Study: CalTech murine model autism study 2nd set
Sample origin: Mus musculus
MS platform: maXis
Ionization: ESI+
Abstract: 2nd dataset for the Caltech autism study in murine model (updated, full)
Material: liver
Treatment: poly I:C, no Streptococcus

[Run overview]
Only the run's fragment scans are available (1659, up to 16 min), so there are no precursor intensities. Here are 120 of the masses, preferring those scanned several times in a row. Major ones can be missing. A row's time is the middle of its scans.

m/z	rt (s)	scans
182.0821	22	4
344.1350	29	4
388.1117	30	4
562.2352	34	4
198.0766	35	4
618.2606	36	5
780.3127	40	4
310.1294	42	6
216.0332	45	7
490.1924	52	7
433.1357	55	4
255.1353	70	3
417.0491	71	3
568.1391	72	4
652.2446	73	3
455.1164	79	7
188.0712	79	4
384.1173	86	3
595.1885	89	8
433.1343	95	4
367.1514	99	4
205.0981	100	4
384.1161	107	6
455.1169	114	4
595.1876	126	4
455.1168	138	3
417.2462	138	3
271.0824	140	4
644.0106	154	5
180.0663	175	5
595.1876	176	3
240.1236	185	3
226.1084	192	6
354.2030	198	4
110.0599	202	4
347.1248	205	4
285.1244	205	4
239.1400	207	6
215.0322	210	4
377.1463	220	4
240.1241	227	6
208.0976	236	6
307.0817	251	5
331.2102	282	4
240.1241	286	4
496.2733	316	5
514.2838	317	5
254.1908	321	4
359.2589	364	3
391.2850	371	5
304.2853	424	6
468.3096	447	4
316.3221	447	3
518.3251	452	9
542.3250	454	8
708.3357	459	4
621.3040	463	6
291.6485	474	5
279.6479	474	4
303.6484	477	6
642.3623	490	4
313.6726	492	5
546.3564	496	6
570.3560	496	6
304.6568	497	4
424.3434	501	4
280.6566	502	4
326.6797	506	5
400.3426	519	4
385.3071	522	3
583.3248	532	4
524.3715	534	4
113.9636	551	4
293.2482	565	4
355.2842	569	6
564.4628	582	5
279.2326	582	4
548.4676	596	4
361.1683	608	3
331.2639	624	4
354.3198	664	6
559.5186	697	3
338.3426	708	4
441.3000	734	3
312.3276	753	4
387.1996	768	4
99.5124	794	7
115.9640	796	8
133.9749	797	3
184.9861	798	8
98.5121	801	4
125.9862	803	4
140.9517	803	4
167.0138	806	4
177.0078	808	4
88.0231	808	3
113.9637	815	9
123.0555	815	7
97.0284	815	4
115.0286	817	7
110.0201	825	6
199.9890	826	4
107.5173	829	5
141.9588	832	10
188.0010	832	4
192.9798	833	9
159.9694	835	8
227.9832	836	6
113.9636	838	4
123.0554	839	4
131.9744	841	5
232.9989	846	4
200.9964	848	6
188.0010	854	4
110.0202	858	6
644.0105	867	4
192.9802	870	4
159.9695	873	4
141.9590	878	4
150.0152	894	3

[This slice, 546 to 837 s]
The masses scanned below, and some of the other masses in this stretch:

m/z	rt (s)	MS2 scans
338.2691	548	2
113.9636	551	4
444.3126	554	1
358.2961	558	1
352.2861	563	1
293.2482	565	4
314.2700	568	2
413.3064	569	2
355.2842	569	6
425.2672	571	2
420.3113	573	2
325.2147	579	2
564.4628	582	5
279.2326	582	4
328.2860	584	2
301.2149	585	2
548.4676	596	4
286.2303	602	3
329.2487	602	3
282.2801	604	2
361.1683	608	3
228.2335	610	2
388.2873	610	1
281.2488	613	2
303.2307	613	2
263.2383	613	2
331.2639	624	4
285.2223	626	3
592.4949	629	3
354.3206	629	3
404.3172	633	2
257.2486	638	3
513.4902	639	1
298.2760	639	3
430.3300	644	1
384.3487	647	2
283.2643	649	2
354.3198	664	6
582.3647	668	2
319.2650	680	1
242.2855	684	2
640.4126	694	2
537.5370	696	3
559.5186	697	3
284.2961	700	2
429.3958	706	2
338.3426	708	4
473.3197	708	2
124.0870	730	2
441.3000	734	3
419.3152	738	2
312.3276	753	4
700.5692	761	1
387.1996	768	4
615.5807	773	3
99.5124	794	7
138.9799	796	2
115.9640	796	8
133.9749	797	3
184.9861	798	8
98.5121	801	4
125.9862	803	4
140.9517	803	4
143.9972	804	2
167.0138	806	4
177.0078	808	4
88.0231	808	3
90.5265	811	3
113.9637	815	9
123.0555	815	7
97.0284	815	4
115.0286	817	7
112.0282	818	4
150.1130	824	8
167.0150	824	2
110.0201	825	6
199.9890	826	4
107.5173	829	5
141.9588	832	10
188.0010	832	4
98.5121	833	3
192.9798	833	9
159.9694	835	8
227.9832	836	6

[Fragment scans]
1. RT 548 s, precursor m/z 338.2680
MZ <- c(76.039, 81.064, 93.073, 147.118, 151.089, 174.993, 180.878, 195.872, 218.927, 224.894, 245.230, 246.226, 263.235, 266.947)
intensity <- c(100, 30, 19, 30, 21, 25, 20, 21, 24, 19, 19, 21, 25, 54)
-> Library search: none. Formula: undetermined. Losses from the precursor: C2H5NO2 to 263.235. Fragments with one fitting formula: 147.118 C11H15+, 76.039 C2H6NO2+.

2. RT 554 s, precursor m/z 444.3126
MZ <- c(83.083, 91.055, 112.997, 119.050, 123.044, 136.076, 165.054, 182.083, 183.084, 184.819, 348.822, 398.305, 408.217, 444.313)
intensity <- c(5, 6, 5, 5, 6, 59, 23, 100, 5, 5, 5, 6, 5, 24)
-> A weak lead: FA 18:2 amide of tyrosine, C27H41NO4, [M+H]+.
Peaks:
  444.313 = precursor
  398.305 = C26H40NO2+ (CH2O2 lost)
  182.083 = C9H12NO3+
  165.054 = C9H9O3+
  136.076 = C8H10NO+
  123.044 = C7H7O2+
  119.050 = C8H7O+
  91.055 = C7H7+

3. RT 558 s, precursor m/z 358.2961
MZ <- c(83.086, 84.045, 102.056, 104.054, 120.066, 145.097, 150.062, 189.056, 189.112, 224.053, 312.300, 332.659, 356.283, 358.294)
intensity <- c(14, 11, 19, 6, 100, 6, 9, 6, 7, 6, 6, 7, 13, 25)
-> The ion is C20H40NO4+. Likely class: Carboxylic acids and derivatives.
Peaks:
  358.294 = precursor
  189.112 = C9H17O4+ (C11H23N lost)
  120.066 = C4H10NO3+
  102.056 = C4H8NO2+
  84.045 = C4H6NO+
  83.086 = C6H11+

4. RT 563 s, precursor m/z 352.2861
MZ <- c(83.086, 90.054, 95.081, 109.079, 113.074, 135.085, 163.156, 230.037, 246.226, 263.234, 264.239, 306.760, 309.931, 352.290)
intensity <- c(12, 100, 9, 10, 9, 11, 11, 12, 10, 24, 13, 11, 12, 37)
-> A weak lead: FA 18:2 amide of alanine, C21H37NO3, [M+H]+.

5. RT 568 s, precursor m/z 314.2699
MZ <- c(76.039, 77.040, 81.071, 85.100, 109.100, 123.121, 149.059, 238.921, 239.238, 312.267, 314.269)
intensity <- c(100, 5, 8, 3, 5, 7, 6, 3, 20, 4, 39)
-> [M+H]+ of C18H35NO3; probably N-palmitoylglycine, CCCCCCCCCCCCCCCC(=O)NCC(=O)O or a near isomer. Likely class: Carboxylic acids and derivatives.
Peaks:
  314.269 = precursor
  239.238 = C16H31O+ (C2H5NO2 lost)
  109.100 = C8H13+
  76.039 = C2H6NO2+

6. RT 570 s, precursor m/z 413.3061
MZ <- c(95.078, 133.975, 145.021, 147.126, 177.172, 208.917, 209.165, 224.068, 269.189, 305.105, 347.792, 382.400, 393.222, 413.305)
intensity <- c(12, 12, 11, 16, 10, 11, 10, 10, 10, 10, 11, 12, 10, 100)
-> Best ion formula, uncertain: C27H41O3+.

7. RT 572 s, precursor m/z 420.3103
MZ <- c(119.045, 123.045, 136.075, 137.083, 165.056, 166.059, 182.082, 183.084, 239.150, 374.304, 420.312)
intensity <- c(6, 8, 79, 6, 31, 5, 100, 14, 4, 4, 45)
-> [M+H]+ of C25H41NO4. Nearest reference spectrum Tyr-C16:0, CCCCCCCCCCCCCCCC(=O)NC(Cc1ccc(O)cc1)C(=O)O; the fit is partial, so an isomer is as likely. Chain isomers are possible.
Peaks:
  420.312 = precursor
  182.082 = C9H12NO3+
  165.056 = C9H9O3+
  136.075 = C8H10NO+
  123.045 = C7H7O2+

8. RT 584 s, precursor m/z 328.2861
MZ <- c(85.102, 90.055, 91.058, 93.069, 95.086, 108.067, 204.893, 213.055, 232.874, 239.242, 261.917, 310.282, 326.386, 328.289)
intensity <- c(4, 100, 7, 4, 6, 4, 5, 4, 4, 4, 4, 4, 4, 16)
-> C19H38NO3+; most likely C19H37NO3 as [M+H]+. No structure assigned.
Peaks:
  328.289 = precursor
  95.086 = C7H11+
  90.055 = C3H8NO2+
Ranked candidates for C19H37NO3 [M+H]+:
  2-[hexadecanoyl(methyl)amino]acetic acid, CCCCCCCCCCCCCCCC(=O)N(C)CC(=O)O, p=0.21
  Ala-C16:0, CCCCCCCCCCCCCCCC(=O)NC(C)C(=O)O, p=0.20
  not listed, p=0.59

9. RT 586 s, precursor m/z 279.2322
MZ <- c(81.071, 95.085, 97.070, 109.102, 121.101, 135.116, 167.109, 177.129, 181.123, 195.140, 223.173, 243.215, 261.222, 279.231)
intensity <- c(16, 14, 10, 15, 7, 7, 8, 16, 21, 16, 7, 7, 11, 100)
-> A weak lead: FA 18:3, C18H30O2, [M+H]+.

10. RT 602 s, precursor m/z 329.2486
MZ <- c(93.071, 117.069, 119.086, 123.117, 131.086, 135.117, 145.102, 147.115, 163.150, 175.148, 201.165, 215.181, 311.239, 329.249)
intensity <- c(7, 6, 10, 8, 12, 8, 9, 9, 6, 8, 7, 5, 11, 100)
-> The ion is C22H33O2+.
Peaks:
  329.249 = precursor
  311.239 = C22H31O+ (H2O lost)
  215.181 = C16H23+ (C6H10O2 lost)
  201.165 = C15H21+ (C7H12O2 lost)
  175.148 = C13H19+ (C9H14O2 lost)
  145.102 = C11H13+ (C11H20O2 lost)
  135.117 = C10H15+ (C12H18O2 lost)
  131.086 = C10H11+ (C12H22O2 lost)
  123.117 = C9H15+
  119.086 = C9H11+
  93.071 = C7H9+

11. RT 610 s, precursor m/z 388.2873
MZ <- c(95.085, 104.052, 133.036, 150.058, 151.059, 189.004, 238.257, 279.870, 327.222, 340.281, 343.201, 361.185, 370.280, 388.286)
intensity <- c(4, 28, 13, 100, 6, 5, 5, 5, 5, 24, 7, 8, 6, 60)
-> [M+H]+ of C21H41NO3S; probably Met-C16:0, CCCCCCCCCCCCCCCC(=O)NC(CCSC)C(=O)O or a near isomer. Likely class: Carboxylic acids and derivatives.
Peaks:
  388.286 = precursor
  370.280 = C21H40NO2S+ (H2O lost)
  151.059 = C9H11S+
  150.058 = C5H12NO2S+
  104.052 = C4H10NS+

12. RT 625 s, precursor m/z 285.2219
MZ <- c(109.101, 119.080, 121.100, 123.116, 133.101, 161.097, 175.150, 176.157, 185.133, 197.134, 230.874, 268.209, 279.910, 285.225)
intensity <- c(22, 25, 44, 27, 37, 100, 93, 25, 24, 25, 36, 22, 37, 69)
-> The ion is C20H29O+.

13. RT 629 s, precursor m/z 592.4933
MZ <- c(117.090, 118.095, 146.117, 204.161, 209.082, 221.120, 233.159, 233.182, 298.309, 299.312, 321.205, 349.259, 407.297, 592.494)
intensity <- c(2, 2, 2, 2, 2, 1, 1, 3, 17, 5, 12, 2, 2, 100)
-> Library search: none. Formula: undetermined.

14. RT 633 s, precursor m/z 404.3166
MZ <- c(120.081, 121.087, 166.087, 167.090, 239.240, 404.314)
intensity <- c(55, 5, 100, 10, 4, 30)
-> [M+H]+ of C25H41NO3; probably Phe-C16:0, CCCCCCCCCCCCCCCC(=O)NC(Cc1ccccc1)C(=O)O or a near isomer.
Peaks:
  404.314 = precursor
  166.087 = C9H12NO2+
  121.087 = C5H13O3+
  120.081 = C8H10N+

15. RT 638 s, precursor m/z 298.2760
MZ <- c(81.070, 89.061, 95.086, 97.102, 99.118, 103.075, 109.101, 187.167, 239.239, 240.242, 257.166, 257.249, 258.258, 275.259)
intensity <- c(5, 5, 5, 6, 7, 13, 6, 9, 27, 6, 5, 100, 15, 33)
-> The ion is C18H36NO2+.
Peaks:
  257.249 = C16H33O2+ (C2H3N lost)
  239.239 = C16H31O+ (C2H5NO lost)
  109.101 = C8H13+ (C10H23NO2 lost)
  103.075 = C5H11O2+ (C13H25N lost)
  99.118 = C7H15+ (C11H21NO2 lost)
  97.102 = C7H13+
  95.086 = C7H11+
  81.070 = C6H9+

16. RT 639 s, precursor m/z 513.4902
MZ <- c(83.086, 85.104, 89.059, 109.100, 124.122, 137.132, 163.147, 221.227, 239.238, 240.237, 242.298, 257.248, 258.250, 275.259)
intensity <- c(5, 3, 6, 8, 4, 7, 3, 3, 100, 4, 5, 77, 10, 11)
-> The ion is C32H65O4+.
Peaks:
  275.259 = C16H35O3+
  257.248 = C16H33O2+
  239.238 = C16H31O+
  137.132 = C10H17+
  109.100 = C8H13+
  83.086 = C6H11+

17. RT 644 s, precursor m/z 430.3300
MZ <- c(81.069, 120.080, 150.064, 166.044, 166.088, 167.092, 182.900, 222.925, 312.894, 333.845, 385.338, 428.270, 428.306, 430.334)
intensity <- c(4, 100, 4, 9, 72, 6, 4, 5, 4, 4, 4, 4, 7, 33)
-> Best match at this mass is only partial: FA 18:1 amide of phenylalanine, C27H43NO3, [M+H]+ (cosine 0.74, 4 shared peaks). Formula: undetermined.

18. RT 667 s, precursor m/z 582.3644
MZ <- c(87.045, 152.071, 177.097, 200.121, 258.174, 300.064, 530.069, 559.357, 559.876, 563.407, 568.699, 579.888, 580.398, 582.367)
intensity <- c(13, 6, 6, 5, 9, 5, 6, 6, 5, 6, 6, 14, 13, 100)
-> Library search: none. Formula: undetermined. Fragments with one fitting formula: 87.045 C4H7O2+.

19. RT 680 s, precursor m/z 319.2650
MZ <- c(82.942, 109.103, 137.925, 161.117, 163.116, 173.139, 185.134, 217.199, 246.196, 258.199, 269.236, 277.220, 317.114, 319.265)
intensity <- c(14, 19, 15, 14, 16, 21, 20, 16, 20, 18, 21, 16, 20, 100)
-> The ion is C21H35O2+. A better scan would help confirm this. Much of the strong signal is not assigned to this ion.

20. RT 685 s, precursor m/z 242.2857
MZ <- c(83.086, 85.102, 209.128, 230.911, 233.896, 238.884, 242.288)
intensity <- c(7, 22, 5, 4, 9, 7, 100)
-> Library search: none. Formula: undetermined. Fragments with one fitting formula: 85.102 C6H13+.

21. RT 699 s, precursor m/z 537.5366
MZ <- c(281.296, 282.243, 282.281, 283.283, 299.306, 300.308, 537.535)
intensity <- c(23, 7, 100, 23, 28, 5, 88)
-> C34H69N2O2+; most likely C34H68N2O2 as [M+H]+. No structure assigned. Likely class: Fatty Acyls.
Peaks:
  537.535 = precursor
  299.306 = C18H39N2O+
  282.281 = C18H36NO+
  282.243 = C17H32NO2+
  281.296 = C18H37N2+
Ranked candidates for C34H68N2O2 [M+H]+:
  N-[2-(hexadecanoylamino)ethyl]hexadecanamide, CCCCCCCCCCCCCCCC(=O)NCCNC(=O)CCCCCCCCCCCCCCC, p=0.58
  not listed, p=0.42

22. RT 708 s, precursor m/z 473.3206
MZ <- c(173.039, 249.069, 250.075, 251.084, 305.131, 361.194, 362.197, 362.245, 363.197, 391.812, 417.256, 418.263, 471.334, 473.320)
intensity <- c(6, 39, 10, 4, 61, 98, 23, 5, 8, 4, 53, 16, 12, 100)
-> C29H46O3P+; most likely C29H45O3P as [M+H]+. No structure assigned.
Peaks:
  473.320 = precursor
  417.256 = C25H38O3P+ (C4H8 lost)
  361.194 = C21H30O3P+ (C8H16 lost)
  305.131 = C17H22O3P+ (C12H24 lost)
  251.084 = C13H16O3P+
Ranked candidates for C29H45O3P [M+H]+:
  CC(C)(C)c1ccc(OP(C)(=O)Oc2ccc(C(C)(C)C)cc2C(C)(C)C)c(C(C)(C)C)c1, p=0.25
  bis(2,4-ditert-butylphenyl) methyl phosphite, COP(Oc1ccc(C(C)(C)C)cc1C(C)(C)C)Oc1ccc(C(C)(C)C)cc1C(C)(C)C, p=0.14
  Cc1cc(C(C)(C)C)c(OP(O)Oc2ccc(C(C)(C)C)cc2C(C)(C)C)c(C(C)(C)C)c1, p=0.11
  not listed, p=0.50

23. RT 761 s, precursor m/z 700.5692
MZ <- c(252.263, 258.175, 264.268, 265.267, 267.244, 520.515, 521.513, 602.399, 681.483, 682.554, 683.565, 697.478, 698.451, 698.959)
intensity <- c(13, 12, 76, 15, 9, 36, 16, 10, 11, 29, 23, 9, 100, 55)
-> Best ion formula, uncertain: C40H78NO8+.

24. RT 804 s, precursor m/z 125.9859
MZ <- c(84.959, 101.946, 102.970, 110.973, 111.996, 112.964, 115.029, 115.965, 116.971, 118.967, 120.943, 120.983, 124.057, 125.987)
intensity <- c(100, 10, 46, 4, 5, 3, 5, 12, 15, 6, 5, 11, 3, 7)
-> Likely inorganic or metal-containing ion.

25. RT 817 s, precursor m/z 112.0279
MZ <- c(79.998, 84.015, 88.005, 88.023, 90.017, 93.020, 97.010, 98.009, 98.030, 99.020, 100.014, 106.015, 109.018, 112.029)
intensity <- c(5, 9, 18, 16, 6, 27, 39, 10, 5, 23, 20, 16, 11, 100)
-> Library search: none. Formula: undetermined.

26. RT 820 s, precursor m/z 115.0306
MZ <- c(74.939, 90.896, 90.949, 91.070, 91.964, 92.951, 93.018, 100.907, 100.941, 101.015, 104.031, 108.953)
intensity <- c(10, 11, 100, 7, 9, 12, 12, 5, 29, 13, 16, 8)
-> Likely inorganic or metal-containing ion. A better scan would help confirm this.

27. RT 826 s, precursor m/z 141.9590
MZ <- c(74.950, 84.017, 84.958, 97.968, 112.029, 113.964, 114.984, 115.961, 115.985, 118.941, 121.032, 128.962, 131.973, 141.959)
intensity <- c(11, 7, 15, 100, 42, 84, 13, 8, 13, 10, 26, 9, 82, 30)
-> Likely inorganic or metal-containing ion.

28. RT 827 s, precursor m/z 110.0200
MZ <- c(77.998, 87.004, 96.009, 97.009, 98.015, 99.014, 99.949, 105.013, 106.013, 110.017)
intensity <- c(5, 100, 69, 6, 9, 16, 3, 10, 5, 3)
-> Likely inorganic or metal-containing ion. A better scan would help confirm this.

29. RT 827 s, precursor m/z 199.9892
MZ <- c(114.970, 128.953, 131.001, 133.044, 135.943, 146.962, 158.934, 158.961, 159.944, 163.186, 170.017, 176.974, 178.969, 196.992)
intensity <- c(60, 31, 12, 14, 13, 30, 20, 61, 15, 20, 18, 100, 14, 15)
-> Likely inorganic or metal-containing ion. A better scan would help confirm this.

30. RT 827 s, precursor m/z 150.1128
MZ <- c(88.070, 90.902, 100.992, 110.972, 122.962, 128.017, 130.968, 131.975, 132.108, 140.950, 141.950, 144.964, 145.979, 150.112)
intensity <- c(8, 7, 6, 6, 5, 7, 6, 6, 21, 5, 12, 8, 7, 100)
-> Best ion formula, uncertain: C6H16NO3+.

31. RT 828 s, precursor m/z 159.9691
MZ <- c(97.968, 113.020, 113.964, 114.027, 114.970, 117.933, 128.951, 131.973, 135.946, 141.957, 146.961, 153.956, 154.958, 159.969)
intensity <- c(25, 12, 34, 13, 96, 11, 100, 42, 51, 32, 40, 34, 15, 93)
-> Likely inorganic or metal-containing ion.

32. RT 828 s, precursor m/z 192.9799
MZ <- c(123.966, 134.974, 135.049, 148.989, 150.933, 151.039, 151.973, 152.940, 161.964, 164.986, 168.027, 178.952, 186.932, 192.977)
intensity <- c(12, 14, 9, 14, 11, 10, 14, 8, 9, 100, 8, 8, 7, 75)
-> Likely inorganic or metal-containing ion. A better scan would help confirm this.

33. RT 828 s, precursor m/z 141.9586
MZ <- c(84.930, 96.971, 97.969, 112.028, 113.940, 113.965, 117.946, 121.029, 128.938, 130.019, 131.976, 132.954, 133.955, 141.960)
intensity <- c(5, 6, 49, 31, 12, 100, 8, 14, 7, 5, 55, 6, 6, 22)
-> Likely inorganic or metal-containing ion.

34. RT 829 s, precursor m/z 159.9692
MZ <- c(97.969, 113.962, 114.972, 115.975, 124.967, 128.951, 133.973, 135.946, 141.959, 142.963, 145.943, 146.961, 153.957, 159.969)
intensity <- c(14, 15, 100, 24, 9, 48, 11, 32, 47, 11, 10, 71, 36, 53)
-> Likely inorganic or metal-containing ion.

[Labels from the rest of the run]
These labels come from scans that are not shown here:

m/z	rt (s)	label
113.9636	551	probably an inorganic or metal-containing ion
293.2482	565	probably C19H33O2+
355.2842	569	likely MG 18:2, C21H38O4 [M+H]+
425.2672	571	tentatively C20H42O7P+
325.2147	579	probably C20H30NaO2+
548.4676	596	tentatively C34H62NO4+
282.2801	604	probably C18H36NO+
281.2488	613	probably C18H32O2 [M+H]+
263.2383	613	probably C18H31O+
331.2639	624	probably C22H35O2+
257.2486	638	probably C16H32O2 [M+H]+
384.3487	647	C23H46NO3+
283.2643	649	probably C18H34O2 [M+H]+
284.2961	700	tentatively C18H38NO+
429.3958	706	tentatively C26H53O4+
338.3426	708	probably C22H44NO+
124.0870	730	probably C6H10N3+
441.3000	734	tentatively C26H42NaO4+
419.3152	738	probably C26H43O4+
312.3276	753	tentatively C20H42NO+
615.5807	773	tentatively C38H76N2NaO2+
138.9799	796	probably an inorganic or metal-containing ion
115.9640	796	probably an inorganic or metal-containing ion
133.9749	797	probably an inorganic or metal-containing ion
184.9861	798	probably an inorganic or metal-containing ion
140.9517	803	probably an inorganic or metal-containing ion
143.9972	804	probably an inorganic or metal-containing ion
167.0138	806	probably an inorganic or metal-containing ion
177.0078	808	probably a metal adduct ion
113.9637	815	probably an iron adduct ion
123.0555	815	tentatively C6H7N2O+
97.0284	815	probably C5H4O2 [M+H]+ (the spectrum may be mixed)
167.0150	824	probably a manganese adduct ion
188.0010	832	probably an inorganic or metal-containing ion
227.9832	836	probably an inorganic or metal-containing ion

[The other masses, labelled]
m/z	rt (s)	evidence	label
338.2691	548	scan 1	no label
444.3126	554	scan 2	tentatively FA 18:2 amide of tyrosine, C27H41NO4 [M+H]+
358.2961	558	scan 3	C20H40NO4+
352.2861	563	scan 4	tentatively FA 18:2 amide of alanine, C21H37NO3 [M+H]+
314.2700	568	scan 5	likely N-palmitoylglycine or an isomer, C18H35NO3 [M+H]+
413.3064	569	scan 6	tentatively C27H41O3+
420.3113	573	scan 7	tentatively Tyr-C16:0 or an isomer, C25H41NO4 [M+H]+
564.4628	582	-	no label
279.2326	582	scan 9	tentatively FA 18:3, C18H30O2 [M+H]+
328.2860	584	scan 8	probably C19H37NO3 [M+H]+
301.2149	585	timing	probably [M+Na]+ of the molecule that gives 279.2326 (tentatively FA 18:3)
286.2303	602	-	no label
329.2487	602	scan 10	C22H33O2+
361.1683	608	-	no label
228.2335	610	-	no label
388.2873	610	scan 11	likely Met-C16:0 or an isomer, C21H41NO3S [M+H]+
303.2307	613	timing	probably [M+Na]+ of the molecule that gives 281.2488 (C18H32O2)
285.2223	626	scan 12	probably C20H29O+
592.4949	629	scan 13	no label
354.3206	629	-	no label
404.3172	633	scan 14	likely Phe-C16:0 or an isomer, C25H41NO3 [M+H]+
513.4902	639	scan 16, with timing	probably [2M+H]+ of the molecule that gives 257.2486 (C16H32O2)
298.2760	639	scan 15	C18H36NO2+
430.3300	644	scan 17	no label
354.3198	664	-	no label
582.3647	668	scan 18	no label
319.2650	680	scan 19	probably C21H35O2+ (the spectrum may be mixed)
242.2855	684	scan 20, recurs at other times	no label (perhaps background, or a peak's tail)
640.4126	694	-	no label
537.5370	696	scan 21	probably C34H68N2O2 [M+H]+
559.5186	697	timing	probably [M+Na]+ of the molecule that gives 537.5370 (C34H68N2O2)
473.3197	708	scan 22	probably C29H45O3P [M+H]+
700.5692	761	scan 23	tentatively C40H78NO8+
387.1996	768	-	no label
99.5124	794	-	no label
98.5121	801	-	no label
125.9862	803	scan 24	probably an inorganic or metal-containing ion
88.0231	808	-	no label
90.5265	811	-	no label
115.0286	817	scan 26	probably an inorganic or metal-containing ion
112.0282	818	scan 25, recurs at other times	no label (perhaps background, or a peak's tail)
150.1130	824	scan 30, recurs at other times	tentatively C6H16NO3+ (perhaps background, or a peak's tail)
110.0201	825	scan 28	probably an inorganic or metal-containing ion
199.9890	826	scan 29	probably an inorganic or metal-containing ion
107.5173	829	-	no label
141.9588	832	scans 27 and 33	probably an inorganic or metal-containing ion
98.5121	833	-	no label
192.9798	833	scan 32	probably an inorganic or metal-containing ion
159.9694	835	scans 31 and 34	probably an inorganic or metal-containing ion

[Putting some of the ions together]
- At 582 s, 2 masses probably come from one molecule, tentatively FA 18:3 (C18H30O2): 279.2326 [M+H]+ and 301.2149 [M+Na]+.
- At 613 s, 2 masses probably come from one molecule, C18H32O2: 281.2488 [M+H]+ and 303.2307 [M+Na]+.
- At 638 s, 2 masses probably come from one molecule, C16H32O2: 257.2486 [M+H]+ and 513.4902 [2M+H]+.
- At 696 s, 2 masses probably come from one molecule, C34H68N2O2: 537.5370 [M+H]+ and 559.5186 [M+Na]+.